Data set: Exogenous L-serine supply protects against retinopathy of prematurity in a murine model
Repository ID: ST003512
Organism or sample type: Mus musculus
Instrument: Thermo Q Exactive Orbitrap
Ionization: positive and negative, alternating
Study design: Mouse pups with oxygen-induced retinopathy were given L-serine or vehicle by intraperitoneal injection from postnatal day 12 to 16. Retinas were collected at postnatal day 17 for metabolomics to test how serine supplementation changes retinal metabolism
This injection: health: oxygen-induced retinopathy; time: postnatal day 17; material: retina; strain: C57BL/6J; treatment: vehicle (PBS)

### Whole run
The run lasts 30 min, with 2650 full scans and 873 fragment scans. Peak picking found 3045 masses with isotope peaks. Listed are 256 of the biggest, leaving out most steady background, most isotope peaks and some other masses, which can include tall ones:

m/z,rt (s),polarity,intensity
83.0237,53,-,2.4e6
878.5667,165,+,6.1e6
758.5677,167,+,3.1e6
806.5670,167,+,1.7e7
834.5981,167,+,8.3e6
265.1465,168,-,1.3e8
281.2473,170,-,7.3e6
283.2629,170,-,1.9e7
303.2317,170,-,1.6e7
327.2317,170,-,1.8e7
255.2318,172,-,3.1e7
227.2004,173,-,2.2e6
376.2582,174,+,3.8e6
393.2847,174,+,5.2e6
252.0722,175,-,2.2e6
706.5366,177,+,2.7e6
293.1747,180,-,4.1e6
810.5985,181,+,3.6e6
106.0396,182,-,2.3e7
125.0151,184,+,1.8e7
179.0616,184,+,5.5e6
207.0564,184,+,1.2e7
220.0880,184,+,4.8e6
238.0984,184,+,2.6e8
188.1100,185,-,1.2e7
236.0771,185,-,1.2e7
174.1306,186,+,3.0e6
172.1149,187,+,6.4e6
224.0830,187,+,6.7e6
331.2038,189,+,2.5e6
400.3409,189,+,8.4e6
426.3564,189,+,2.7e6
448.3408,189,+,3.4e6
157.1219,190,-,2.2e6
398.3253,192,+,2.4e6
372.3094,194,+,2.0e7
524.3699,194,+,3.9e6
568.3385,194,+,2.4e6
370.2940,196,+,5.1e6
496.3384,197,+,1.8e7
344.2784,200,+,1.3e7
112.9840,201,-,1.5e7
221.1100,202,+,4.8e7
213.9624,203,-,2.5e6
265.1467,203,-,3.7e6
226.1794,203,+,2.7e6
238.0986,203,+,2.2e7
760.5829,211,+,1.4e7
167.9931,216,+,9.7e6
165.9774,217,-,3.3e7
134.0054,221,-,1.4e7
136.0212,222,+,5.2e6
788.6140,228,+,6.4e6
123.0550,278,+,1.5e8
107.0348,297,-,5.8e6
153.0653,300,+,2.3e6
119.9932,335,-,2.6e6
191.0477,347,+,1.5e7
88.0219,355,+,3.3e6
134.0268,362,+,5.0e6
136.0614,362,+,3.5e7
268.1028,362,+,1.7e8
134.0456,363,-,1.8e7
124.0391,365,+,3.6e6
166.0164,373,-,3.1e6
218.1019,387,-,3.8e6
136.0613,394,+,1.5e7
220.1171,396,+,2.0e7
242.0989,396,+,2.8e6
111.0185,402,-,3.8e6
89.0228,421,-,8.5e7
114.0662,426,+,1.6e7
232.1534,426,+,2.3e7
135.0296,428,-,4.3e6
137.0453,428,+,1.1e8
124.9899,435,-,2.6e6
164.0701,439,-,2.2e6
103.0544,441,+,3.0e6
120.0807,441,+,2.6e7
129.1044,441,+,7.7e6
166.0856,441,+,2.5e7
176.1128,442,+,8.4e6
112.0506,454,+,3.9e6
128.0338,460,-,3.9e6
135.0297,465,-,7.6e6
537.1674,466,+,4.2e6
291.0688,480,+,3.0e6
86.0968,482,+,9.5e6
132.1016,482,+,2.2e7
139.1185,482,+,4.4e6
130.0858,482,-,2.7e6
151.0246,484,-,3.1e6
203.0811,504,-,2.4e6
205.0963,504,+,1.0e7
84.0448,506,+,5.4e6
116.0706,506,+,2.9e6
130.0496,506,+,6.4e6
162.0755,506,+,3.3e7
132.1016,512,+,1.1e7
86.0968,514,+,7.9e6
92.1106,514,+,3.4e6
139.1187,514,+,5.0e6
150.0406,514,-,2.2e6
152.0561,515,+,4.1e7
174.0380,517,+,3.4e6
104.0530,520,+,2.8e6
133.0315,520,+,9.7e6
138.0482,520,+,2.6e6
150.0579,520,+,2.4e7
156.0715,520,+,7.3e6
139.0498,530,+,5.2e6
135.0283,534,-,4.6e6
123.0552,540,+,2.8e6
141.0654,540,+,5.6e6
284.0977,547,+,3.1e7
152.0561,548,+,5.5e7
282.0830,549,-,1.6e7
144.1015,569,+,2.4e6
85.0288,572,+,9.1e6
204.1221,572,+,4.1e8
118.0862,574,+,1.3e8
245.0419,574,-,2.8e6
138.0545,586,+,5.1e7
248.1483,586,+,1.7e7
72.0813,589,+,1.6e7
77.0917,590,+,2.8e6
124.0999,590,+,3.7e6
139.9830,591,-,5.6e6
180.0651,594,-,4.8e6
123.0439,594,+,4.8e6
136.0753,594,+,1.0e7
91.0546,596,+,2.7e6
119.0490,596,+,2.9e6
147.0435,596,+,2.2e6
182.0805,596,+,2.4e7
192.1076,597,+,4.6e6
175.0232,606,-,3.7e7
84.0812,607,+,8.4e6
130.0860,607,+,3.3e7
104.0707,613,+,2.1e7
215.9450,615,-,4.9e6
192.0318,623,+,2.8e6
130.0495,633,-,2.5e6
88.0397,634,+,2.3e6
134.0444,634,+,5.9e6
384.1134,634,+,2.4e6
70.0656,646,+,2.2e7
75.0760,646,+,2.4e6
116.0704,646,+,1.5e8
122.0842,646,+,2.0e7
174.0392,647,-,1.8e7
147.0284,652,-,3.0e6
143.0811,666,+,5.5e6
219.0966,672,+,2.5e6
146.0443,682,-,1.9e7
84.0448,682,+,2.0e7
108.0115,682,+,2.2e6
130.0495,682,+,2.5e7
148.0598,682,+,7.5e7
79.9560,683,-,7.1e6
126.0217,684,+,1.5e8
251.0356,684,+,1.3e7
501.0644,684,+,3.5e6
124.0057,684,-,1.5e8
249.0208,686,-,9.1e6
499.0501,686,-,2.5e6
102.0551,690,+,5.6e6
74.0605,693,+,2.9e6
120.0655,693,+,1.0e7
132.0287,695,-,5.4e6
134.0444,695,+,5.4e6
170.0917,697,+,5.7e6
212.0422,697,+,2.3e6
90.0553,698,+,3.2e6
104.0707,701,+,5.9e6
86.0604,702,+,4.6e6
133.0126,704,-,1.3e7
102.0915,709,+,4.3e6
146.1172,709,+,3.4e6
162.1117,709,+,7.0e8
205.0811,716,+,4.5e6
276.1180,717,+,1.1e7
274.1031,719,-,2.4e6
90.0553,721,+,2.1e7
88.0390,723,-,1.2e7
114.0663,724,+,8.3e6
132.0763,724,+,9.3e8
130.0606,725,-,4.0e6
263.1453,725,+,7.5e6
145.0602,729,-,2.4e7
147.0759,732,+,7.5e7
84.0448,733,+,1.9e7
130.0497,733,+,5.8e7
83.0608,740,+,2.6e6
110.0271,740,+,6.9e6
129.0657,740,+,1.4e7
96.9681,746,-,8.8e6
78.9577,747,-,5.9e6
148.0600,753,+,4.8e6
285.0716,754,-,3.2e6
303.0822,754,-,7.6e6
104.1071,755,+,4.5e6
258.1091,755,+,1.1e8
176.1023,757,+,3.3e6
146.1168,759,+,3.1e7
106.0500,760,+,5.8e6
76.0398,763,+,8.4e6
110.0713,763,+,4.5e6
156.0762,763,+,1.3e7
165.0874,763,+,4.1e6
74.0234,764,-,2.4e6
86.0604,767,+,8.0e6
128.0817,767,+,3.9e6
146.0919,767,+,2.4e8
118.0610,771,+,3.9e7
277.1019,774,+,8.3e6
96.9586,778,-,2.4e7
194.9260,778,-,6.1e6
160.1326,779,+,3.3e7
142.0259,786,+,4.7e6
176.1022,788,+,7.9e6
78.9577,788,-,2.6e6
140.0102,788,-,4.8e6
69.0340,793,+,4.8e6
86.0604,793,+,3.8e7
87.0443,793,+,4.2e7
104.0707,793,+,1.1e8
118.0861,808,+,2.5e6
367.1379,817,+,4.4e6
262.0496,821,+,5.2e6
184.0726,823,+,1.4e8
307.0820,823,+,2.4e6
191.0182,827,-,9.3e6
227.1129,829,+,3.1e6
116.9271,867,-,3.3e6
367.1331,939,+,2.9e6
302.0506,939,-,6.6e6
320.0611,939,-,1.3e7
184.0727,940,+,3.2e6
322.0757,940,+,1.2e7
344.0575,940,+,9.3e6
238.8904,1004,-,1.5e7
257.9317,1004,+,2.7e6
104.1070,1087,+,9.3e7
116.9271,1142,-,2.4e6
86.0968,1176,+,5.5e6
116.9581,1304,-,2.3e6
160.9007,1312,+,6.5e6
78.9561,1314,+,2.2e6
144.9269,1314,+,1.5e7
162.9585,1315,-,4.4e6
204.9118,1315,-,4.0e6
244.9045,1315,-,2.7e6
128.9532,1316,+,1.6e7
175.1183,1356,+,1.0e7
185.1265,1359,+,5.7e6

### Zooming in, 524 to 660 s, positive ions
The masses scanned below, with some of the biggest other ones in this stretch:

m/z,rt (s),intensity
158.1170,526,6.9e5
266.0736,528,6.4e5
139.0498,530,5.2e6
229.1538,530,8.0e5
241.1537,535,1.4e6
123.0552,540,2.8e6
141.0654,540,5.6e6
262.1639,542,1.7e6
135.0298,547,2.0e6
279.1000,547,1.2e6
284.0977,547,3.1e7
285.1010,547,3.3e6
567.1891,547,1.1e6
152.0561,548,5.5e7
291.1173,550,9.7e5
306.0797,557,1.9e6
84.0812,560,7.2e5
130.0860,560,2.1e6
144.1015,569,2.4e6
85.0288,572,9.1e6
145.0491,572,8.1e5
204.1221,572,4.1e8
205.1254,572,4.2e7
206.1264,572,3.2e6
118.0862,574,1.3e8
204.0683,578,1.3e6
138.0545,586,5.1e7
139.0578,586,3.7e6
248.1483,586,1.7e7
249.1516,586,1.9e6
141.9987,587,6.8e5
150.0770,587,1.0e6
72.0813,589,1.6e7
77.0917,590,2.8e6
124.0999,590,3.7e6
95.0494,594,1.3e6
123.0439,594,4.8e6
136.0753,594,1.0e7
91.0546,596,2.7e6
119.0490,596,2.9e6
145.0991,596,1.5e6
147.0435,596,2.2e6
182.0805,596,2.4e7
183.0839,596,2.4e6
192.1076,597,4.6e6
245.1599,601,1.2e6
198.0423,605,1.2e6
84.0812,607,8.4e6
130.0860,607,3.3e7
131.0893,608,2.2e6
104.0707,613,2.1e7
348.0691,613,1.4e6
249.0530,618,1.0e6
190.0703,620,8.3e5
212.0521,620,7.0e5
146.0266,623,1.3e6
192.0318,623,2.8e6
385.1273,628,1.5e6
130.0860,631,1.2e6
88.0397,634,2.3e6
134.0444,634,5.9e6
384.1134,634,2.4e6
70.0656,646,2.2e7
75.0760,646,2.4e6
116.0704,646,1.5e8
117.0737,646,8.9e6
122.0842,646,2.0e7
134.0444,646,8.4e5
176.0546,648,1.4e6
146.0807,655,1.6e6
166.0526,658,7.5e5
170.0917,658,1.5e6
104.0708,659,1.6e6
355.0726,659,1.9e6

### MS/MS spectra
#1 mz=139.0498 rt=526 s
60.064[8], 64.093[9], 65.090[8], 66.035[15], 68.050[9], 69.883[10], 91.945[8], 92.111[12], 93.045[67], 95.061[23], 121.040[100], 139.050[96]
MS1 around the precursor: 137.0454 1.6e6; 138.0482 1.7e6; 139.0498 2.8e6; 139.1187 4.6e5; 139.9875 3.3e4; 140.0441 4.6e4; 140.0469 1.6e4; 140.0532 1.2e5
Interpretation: Putatively Urocanic acid (C6H6N2O2, [M+H]+): O=C(O)C=Cc1cnc[nH]1. Compound class: Organoheterocyclic compounds > Azoles.
Assigned peaks:
- 66.035 C4H4N+ loss of C2H3NO2
- 68.050 C4H6N+ loss of C2HNO2
- 93.045 C5H5N2+ loss of CH2O2
- 95.061 C5H7N2+ loss of CO2
- 121.040 C6H5N2O+ loss of H2O
- 139.050 C6H7N2O2+ (precursor)

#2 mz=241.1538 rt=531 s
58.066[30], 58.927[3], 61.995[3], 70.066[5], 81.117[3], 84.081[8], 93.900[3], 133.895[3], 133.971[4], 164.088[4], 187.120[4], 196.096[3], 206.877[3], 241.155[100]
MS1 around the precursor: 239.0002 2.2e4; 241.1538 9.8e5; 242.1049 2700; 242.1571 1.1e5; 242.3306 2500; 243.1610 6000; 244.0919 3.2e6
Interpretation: Best ion formula, uncertain: C12H21N2O3+.
Assigned peaks:
- 58.066 C3H8N+
- 70.066 C4H8N+
- 84.081 C5H10N+
- 196.096 C10H14NO3+ loss of C2H7N
- 241.155 C12H21N2O3+ (precursor)

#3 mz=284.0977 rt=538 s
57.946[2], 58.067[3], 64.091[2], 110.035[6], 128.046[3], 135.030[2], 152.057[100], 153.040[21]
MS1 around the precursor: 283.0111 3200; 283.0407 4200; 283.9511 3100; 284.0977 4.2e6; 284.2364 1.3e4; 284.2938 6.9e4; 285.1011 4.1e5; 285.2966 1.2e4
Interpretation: Ion C10H14N5O5+, likely [M+H]+ of C10H13N5O5; structure open. Likely class: Purine nucleosides.
Assigned peaks:
- 110.035 C4H4N3O+
- 152.057 C5H6N5O+
- 153.040 C5H5N4O2+
Ranked candidates for C10H13N5O5 [M+H]+:
- Guanosine, Nc1nc2c(ncn2C2OC(CO)C(O)C2O)c(=O)[nH]1 (0.43)
- none of these (0.57)

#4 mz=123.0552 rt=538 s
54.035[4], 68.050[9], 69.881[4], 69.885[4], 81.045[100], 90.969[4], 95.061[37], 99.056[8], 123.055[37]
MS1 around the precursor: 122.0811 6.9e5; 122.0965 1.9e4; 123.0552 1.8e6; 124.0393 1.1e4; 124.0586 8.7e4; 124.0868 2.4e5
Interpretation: [M+H-H2O]+ of C6H8N2O2, probably imidazole propionate, O=C(O)CCc1c[nH]cn1. Likely class: Azoles.
Assigned peaks:
- 68.050 C4H6N+ loss of C2HNO
- 81.045 C4H5N2+ loss of C2H2O
- 95.061 C5H7N2+ loss of CO
- 123.055 C6H7N2O+ (precursor)
Ranked candidates for C6H8N2O2 [M+H-H2O]+:
- imidazole propionate, O=C(O)CCc1c[nH]cn1 (0.81)
- none of these (0.19)

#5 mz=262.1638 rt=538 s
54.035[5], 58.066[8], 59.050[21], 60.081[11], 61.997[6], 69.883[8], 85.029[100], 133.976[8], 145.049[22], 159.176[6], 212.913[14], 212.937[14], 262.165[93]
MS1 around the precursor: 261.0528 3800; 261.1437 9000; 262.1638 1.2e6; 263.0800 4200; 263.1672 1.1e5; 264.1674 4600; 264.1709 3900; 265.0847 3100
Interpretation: Lipid: CAR 5:0;O (C12H23NO5, [M+H]+). The places of the oxygens and of any double bond are not determined.
Assigned peaks:
- 58.066 C3H8N+
- 59.050 C3H7O+
- 60.081 C3H10N+
- 85.029 C4H5O2+
- 145.049 C6H9O4+
- 262.165 C12H24NO5+ (precursor)

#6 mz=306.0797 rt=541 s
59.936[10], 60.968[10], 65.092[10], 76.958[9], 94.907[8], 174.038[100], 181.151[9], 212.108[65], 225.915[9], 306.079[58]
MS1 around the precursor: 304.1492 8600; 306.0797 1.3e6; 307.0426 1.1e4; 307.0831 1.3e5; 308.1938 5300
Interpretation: Ion C10H13N5NaO5+, likely [M+Na]+ of C10H13N5O5; structure open. Likely class: Purine nucleosides. Another ion of the same compound would help confirm this.

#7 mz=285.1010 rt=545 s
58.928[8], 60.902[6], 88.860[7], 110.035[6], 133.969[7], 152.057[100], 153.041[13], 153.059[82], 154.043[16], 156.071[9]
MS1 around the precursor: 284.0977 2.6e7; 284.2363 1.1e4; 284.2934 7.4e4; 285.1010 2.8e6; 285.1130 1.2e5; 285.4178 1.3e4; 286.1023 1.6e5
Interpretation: Ion C10H14N5O5+, likely [M+H]+ of C10H13N5O5; structure open. Likely class: Purine nucleosides. The selected precursor is its M+1 isotope peak.

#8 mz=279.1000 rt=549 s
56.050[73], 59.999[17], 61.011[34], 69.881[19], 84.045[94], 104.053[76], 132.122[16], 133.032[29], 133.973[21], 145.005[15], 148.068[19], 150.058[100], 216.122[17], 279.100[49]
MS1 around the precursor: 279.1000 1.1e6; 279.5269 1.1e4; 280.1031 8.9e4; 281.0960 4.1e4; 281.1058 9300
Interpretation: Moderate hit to gamma-Glutamylmethionine, CSCCC(N=C(O)CCC(N)C(=O)O)C(=O)O; C10H18N2O5S as [M+H]+. The formula is firmer than the structure. (Carboxylic acids and derivatives).
Assigned peaks:
- 56.050 C3H6N+
- 61.011 C2H5S+
- 84.045 C4H6NO+
- 104.053 C4H10NS+
- 133.032 C5H9O2S+
- 150.058 C5H12NO2S+
- 279.100 C10H19N2O5S+ (precursor)

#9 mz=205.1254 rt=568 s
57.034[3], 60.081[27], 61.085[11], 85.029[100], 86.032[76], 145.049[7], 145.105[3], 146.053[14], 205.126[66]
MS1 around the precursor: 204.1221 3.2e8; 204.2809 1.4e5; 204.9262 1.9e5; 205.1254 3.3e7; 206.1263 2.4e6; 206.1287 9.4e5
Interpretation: Ion formula C9H18NO4+; adduct and structure open. Likely class: Carboxylic acids and derivatives. The selected precursor is its M+1 isotope peak.

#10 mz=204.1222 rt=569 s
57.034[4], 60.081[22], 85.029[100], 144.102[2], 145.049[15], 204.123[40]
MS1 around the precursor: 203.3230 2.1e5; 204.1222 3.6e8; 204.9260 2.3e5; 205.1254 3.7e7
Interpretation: Level 2: Acetylcarnitine | C9H17NO4 | [M+H]+ | CC(=O)OC(CC(=O)[O-])C[N+](C)(C)C. Belongs to Lipids and lipid-like molecules > Fatty Acyls.
Assigned peaks:
- 57.034 C3H5O+
- 60.081 C3H10N+ protonated trimethylamine
- 85.029 C4H5O2+ acylcarnitine marker
- 144.102 C7H14NO2+ loss of C2H4O2
- 145.049 C6H9O4+ loss of C3H9N
- 204.123 C9H18NO4+ (precursor)

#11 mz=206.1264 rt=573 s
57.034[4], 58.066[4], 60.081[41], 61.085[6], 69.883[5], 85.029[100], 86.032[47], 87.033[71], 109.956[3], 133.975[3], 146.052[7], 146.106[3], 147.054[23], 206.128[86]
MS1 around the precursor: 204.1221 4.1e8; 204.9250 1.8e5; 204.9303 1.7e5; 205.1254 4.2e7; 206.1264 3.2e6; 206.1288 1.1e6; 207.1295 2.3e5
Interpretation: Mass differences fit C3H9N to 147.054. Formula: undetermined. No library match.

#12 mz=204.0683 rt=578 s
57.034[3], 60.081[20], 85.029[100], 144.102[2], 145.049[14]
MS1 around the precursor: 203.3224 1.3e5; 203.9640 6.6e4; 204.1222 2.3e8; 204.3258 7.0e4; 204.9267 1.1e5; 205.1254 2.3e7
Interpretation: Ranked ion formulas (unconfirmed): C8H14NO3S+, score 0.88. If C8H14NO3S+: fragment formulas: 85.029 C4H5O2+, 60.081 C3H10N+. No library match. The spectrum may be mixed.

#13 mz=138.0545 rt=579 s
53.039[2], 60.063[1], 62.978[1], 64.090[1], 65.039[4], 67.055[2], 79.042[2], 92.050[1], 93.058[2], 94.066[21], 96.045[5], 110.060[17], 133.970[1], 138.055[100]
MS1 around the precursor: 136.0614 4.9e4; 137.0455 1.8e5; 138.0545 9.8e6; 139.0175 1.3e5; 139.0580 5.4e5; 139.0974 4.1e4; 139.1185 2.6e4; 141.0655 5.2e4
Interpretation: Ion formula C7H8NO2+; adduct and structure open.
Assigned peaks:
- 53.039 C4H5+ loss of C3H3NO2
- 65.039 C5H5+ loss of C2H3NO2
- 67.055 C5H7+ loss of C2HNO2
- 92.050 C6H6N+ loss of CH2O2
- 94.066 C6H8N+ loss of CO2
- 96.045 C5H6NO+ loss of C2H2O
- 110.060 C6H8NO+ loss of CO
- 138.055 C7H8NO2+ (precursor)

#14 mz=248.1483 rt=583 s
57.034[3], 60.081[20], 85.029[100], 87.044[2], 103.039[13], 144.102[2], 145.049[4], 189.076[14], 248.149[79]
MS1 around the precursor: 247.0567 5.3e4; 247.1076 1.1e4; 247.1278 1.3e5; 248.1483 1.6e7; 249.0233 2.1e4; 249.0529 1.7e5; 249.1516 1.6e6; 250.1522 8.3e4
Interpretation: [M+H]+ of CAR 4:0;O, C11H21NO5; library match, given at the level the spectrum supports. Compound class: acylcarnitine.
Assigned peaks:
- 60.081 C3H10N+
- 85.029 C4H5O2+
- 103.039 C4H7O3+
- 144.102 C7H14NO2+
- 189.076 C8H13O5+ loss of C3H9N
- 248.149 C11H22NO5+ (precursor)

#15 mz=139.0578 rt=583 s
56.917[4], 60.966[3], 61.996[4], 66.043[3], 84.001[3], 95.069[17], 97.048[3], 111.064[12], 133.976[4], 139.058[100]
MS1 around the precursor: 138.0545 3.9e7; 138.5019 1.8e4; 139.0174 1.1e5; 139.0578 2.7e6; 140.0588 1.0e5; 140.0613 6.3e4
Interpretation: Ion formula C7H8NO2+; adduct and structure open. The selected precursor is its M+1 isotope peak.

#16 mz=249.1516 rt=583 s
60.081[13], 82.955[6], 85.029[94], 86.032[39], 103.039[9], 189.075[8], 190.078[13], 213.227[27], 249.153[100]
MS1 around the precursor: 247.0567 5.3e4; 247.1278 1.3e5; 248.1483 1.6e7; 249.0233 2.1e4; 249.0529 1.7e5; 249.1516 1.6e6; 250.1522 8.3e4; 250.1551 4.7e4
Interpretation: Tentatively the lipid CAR 4:0;O (C11H21NO5, [M+H]+). The selected precursor is its M+1 isotope peak.

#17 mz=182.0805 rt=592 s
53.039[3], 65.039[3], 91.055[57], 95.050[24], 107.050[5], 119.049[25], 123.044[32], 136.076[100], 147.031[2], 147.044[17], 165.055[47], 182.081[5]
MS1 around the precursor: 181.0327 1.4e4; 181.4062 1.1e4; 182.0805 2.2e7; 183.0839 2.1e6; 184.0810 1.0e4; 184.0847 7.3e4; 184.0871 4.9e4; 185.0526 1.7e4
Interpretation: C9H11NO3, seen as [M+H]+. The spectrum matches Tyrosine, NC(Cc1ccc(O)cc1)C(=O)O (MSI level 2). Compound class: Organic acids and derivatives / Carboxylic acids and derivatives.
Assigned peaks:
- 53.039 C4H5+
- 65.039 C5H5+
- 91.055 C7H7+ loss of C2H5NO3
- 95.050 C6H7O+ loss of C3H5NO2
- 107.050 C7H7O+ loss of C2H5NO2
- 119.049 C8H7O+ loss of CH5NO2
- 123.044 C7H7O2+ loss of C2H5NO
- 136.076 C8H10NO+ loss of CH2O2
- 147.044 C9H7O2+ loss of H2O + NH3
- 165.055 C9H9O3+ loss of NH3
- 182.081 C9H12NO3+ (precursor)

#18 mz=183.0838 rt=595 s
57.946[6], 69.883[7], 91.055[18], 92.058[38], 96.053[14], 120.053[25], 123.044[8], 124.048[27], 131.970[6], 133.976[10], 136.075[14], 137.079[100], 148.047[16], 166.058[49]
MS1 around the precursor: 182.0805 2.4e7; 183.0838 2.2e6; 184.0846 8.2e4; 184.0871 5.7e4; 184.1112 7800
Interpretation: Ion formula C9H12NO3+; adduct and structure open. The selected precursor is its M+1 isotope peak.

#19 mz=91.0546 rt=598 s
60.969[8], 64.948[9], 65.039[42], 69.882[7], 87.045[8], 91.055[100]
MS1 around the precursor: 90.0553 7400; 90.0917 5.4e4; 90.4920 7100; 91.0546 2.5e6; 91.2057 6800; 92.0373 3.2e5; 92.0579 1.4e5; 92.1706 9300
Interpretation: Elutes with scan 17, which has this ion among its fragments, so it may be a piece formed before the scan. Going by this scan only: Ranked ion formulas (unconfirmed): C4H8FO+, score 1.00. If right, neutral C4H7FO, [M+H]+. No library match.

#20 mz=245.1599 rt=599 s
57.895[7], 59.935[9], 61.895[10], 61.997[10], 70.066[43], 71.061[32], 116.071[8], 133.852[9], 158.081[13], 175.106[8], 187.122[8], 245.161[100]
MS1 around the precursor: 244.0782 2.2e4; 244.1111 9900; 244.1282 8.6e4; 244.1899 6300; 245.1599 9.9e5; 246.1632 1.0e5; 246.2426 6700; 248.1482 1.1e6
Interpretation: Best ion formula, uncertain: C10H21N4O3+. Likely class: Carboxylic acids and derivatives.
Assigned peaks:
- 70.066 C4H8N+
- 71.061 C3H7N2+
- 116.071 C5H10NO2+
- 158.081 C7H12NO3+ loss of C3H9N3
- 245.161 C10H21N4O3+ (precursor)

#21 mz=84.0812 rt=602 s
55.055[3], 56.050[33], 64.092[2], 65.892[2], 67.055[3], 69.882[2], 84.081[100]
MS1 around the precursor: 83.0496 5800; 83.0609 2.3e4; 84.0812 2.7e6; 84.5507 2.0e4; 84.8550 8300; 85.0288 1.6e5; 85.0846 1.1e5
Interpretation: Mass differences fit C2H4 to 56.050. Formula: undetermined. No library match.

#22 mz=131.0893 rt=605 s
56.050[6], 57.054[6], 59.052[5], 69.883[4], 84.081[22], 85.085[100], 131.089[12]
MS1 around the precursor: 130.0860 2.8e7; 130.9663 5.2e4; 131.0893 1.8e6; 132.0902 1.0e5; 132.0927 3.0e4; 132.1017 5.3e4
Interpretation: Mass differences fit CH2O2 to 85.085. Formula: undetermined. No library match.

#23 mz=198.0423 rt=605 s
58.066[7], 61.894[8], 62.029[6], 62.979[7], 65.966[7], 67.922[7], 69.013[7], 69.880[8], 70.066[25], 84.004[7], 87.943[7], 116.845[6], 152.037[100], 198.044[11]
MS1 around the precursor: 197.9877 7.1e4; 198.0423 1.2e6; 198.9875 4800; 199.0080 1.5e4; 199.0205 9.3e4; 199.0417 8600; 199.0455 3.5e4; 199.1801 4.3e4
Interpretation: Best ion formula, uncertain: C5H12NO5S+. Likely class: Carboxylic acids and derivatives.
Assigned peaks:
- 58.066 C3H8N+
- 70.066 C4H8N+
- 152.037 C4H10NO3S+ loss of CH2O2
- 198.044 C5H12NO5S+ (precursor)
Ranked candidates for C5H11NO5S [M+H]+:
- Tauropine, CC(NCCS(=O)(=O)O)C(=O)O (0.10)
- none of these (0.90)

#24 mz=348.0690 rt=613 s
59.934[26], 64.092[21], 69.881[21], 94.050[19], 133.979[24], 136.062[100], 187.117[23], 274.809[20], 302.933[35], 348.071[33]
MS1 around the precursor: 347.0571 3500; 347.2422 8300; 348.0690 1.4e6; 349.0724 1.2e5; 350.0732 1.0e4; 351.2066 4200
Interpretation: Ion C10H15N5O7P+, likely [M+H]+ of C10H14N5O7P; structure open.

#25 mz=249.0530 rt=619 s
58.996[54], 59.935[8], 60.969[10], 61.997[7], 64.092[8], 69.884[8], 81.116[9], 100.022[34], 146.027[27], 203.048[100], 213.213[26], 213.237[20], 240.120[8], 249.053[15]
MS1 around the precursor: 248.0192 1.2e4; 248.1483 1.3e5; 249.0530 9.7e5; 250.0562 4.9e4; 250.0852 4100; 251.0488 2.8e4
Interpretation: Best ion formula, uncertain: C8H13N2O5S+.
Assigned peaks:
- 58.996 C2H3S+
- 100.022 C4H6NS+
- 146.027 C5H8NO2S+
- 203.048 C7H11N2O3S+ loss of CH2O2
- 249.053 C8H13N2O5S+ (precursor)

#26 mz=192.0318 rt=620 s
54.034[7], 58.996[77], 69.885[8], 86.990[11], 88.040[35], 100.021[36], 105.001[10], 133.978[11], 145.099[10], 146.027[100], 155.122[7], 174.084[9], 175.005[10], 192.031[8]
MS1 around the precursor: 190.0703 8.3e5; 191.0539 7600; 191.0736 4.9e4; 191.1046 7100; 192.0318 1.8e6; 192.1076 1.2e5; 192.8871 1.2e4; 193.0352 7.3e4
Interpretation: [M+H]+ of C6H9NO4S; best candidate, uncertain: 2-methyl-1,3-thiazolidine-2,4-dicarboxylic acid, CC1(C(=O)O)NC(C(=O)O)CS1. Likely class: Carboxylic acids and derivatives.
Assigned peaks:
- 54.034 C3H4N+
- 58.996 C2H3S+
- 86.990 C3H3OS+
- 88.040 C3H6NO2+
- 100.021 C4H6NS+ loss of C2H4O4
- 105.001 C3H5O2S+ loss of C3H5NO2
- 146.027 C5H8NO2S+ loss of CH2O2
- 192.031 C6H10NO4S+ (precursor)
Ranked candidates for C6H9NO4S [M+H]+:
- 2-methyl-1,3-thiazolidine-2,4-dicarboxylic acid, CC1(C(=O)O)NC(C(=O)O)CS1 (0.59)
- 2-(carboxymethyl)-1,3-thiazolidine-4-carboxylic acid, O=C(O)CC1NC(C(=O)O)CS1 (0.06)
- thiomorpholine-3,5-dicarboxylic acid, O=C(O)C1CSCC(C(=O)O)N1 (0.06)
- thiomorpholine-2,5-dicarboxylic acid, O=C(O)C1CSC(C(=O)O)CN1 (0.05)
- 2-methyl-1,3-thiazolidine-2,5-dicarboxylic acid, CC1(C(=O)O)NCC(C(=O)O)S1 (0.04)
- none of these (0.20)

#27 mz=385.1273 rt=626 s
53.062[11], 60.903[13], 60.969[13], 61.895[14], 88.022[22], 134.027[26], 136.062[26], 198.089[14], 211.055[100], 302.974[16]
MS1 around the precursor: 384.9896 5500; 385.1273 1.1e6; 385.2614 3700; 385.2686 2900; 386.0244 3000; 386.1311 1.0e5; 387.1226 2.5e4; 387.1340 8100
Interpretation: [M+H]+ of C14H20N6O5S; best candidate, uncertain: S-adenosylhomocysteine, Nc1ncnc2c1ncn2C1OC(CSCCC(N)C(=O)O)C(O)C1O. Likely class: 5'-deoxyribonucleosides.
Assigned peaks:
- 88.022 C3H6NS+
- 134.027 C4H8NO2S+
- 136.062 C5H6N5+
- 211.055 C9H11N2O2S+
Ranked candidates for C14H20N6O5S [M+H]+:
- S-adenosylhomocysteine, Nc1ncnc2c1ncn2C1OC(CSCCC(N)C(=O)O)C(O)C1O (0.62)
- Nc1ncnc2c(C3OC(CSCCC(N)C(=O)O)C(O)C3O)[nH]nc12 (0.04)
- none of these (0.34)

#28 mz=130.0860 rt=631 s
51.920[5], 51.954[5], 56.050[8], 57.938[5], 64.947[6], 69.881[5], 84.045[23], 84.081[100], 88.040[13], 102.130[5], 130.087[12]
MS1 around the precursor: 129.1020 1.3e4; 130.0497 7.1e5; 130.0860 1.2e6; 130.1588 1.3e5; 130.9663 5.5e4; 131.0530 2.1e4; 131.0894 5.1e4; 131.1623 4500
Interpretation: [M+H]+ of C6H11NO2; best candidate, uncertain: Pipecolic acid, O=C(O)C1CCCCN1. Likely class: Carboxylic acids and derivatives.
Assigned peaks:
- 56.050 C3H6N+ loss of C3H6O2
- 84.045 C4H6NO+ loss of C2H6O
- 84.081 C5H10N+ loss of CH2O2
- 88.040 C3H6NO2+ loss of C3H6
- 130.087 C6H12NO2+ (precursor)
Ranked candidates for C6H11NO2 [M+H]+:
- Pipecolic acid, O=C(O)C1CCCCN1 (0.67)
- none of these (0.33)

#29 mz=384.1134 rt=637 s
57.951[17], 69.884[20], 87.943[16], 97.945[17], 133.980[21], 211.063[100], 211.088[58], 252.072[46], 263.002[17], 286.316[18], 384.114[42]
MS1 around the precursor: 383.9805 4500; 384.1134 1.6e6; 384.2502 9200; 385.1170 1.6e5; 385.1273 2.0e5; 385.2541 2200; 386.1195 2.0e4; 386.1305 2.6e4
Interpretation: Best ion formula, uncertain: C14H18N5O8+. A better scan would help confirm this.

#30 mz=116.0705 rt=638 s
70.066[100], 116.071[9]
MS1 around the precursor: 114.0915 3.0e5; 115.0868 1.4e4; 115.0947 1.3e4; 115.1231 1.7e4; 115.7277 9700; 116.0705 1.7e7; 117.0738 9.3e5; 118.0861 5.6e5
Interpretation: Ion formula C5H10NO2+; adduct and structure open. Likely class: Carboxylic acids and derivatives. A better scan would help confirm this.
Assigned peaks:
- 70.066 C4H8N+ loss of CH2O2
- 116.071 C5H10NO2+ (precursor)
Ranked candidates for C5H9NO2 [M+H]+:
- Proline, O=C(O)C1CCCN1 (0.26)
- none of these (0.74)

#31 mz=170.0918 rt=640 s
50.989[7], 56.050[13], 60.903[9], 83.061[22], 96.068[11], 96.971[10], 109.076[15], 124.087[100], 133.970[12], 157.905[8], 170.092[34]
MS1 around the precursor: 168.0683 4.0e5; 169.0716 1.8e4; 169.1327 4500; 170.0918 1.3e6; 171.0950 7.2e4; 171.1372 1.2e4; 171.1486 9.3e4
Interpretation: Formula C7H11N3O2, ion [M+H]+. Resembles 1-Methyl-L-histidine (Cn1cnc(CC(N)C(=O)O)c1) but not peak for peak; possibly an isomer. The isomer alpha-Methylhistidine (CC(N)(Cc1c[nH]cn1)C(=O)O) fits about as well. Class: Organic acids and derivatives / Carboxylic acids and derivatives.
Assigned peaks:
- 56.050 C3H6N+
- 83.061 C4H7N2+ loss of C3H5NO2
- 109.076 C6H9N2+ loss of CH3NO2
- 124.087 C6H10N3+ loss of CH2O2
- 170.092 C7H12N3O2+ (precursor)

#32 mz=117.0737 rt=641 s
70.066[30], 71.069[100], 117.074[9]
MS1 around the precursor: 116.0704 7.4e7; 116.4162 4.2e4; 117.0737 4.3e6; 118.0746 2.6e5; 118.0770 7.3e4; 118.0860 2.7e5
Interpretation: Best ion formula, uncertain: C5H10NO2+. The selected precursor is its M+1 isotope peak.

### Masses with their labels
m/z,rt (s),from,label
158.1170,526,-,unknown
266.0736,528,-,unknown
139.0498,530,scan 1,"putatively Urocanic acid, C6H6N2O2 [M+H]+"
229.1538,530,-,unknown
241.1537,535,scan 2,tentatively C12H21N2O3+
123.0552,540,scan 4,"likely imidazole propionate, C6H8N2O2 [M+H-H2O]+"
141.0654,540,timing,probably [M+H]+ of the molecule that gives 123.0552 (likely imidazole propionate)
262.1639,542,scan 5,"CAR 5:0;O, C12H23NO5 [M+H]+"
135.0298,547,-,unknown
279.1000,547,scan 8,"tentatively gamma-Glutamylmethionine or an isomer, C10H18N2O5S [M+H]+"
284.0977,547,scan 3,probably C10H13N5O5 [M+H]+
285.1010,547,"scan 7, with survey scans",probably an isotope peak of 284.0977
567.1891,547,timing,probably [2M+H]+ of the molecule that gives 284.0977 (C10H13N5O5)
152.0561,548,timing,probably an in-source fragment of the molecule that gives 284.0977 (C10H13N5O5)
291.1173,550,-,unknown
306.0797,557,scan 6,probably C10H13N5O5 [M+Na]+
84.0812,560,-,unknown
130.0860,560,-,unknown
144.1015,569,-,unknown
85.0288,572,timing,probably an in-source fragment of the molecule that gives 204.1221 (putatively Acetylcarnitine)
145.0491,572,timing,probably an in-source fragment of the molecule that gives 204.1221 (putatively Acetylcarnitine)
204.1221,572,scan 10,"putatively Acetylcarnitine, C9H17NO4 [M+H]+"
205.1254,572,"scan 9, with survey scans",probably an isotope peak of 204.1221
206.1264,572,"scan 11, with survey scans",probably an isotope peak of 204.1221
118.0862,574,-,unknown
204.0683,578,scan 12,unknown
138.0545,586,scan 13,C7H8NO2+
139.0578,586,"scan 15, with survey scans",probably an isotope peak of 138.0545
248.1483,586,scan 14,"putatively CAR 4:0;O, C11H21NO5 [M+H]+"
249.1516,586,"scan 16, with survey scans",probably an isotope peak of 248.1483
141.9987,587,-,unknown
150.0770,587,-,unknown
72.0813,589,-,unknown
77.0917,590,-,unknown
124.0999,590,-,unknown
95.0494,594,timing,probably an in-source fragment of the molecule that gives 182.0805 (putatively Tyrosine)
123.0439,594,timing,probably an in-source fragment of the molecule that gives 182.0805 (putatively Tyrosine)
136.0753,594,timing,probably an in-source fragment of the molecule that gives 182.0805 (putatively Tyrosine)
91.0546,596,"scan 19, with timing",probably an in-source fragment of the molecule that gives 182.0805 (putatively Tyrosine)
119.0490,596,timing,probably an in-source fragment of the molecule that gives 182.0805 (putatively Tyrosine)
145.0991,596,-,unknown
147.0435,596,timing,probably an in-source fragment of the molecule that gives 182.0805 (putatively Tyrosine)
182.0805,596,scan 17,"putatively Tyrosine, C9H11NO3 [M+H]+"
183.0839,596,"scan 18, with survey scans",probably an isotope peak of 182.0805
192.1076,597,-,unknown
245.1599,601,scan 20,tentatively C10H21N4O3+
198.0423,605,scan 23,tentatively C5H12NO5S+
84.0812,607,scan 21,unknown
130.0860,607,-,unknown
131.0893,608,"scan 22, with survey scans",probably an isotope peak of 130.0860
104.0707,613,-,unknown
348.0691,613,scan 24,probably C10H14N5O7P [M+H]+
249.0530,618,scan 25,tentatively C8H13N2O5S+
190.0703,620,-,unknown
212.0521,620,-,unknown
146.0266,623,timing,probably an in-source fragment of the molecule that gives 192.0318 (C6H9NO4S)
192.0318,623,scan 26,"tentatively 2-methyl-1,3-thiazolidine-2,4-dicarboxylic acid, C6H9NO4S [M+H]+"
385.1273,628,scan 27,"tentatively S-adenosylhomocysteine, C14H20N6O5S [M+H]+"
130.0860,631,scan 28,"tentatively Pipecolic acid, C6H11NO2 [M+H]+"
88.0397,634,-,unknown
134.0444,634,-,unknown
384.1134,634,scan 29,tentatively C14H18N5O8+
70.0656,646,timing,probably an in-source fragment of the molecule that gives 116.0704 (C5H10NO2+)
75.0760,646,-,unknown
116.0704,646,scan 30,probably C5H10NO2+
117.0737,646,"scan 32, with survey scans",probably an isotope peak of 116.0704
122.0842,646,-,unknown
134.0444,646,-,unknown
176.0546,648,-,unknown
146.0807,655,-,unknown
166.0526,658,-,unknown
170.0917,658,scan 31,"tentatively 1-Methyl-L-histidine or an isomer, C7H11N3O2 [M+H]+"
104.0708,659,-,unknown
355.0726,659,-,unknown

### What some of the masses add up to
- At 540 s, 2 masses probably come from one molecule, likely imidazole propionate (C6H8N2O2): 123.0552 [M+H-H2O]+ and 141.0654 [M+H]+.
- At 547 s, 3 masses probably come from one molecule, C10H13N5O5: 284.0977 [M+H]+, 567.1891 [2M+H]+ and 152.0561 fragment.
- At 572 s, 3 masses probably come from one molecule, putatively Acetylcarnitine (C9H17NO4): 204.1221 [M+H]+, 85.0288 fragment and 145.0491 fragment.
- At 596 s, 7 masses probably come from one molecule, putatively Tyrosine (C9H11NO3): 182.0805 [M+H]+, 91.0546 fragment, 95.0494 fragment, 119.0490 fragment, 123.0439 fragment, 136.0753 fragment and 147.0435 fragment.
- At 623 s, 2 masses probably come from one molecule, tentatively 2-methyl-1,3-thiazolidine-2,4-dicarboxylic acid (C6H9NO4S): 192.0318 [M+H]+ and 146.0266 fragment.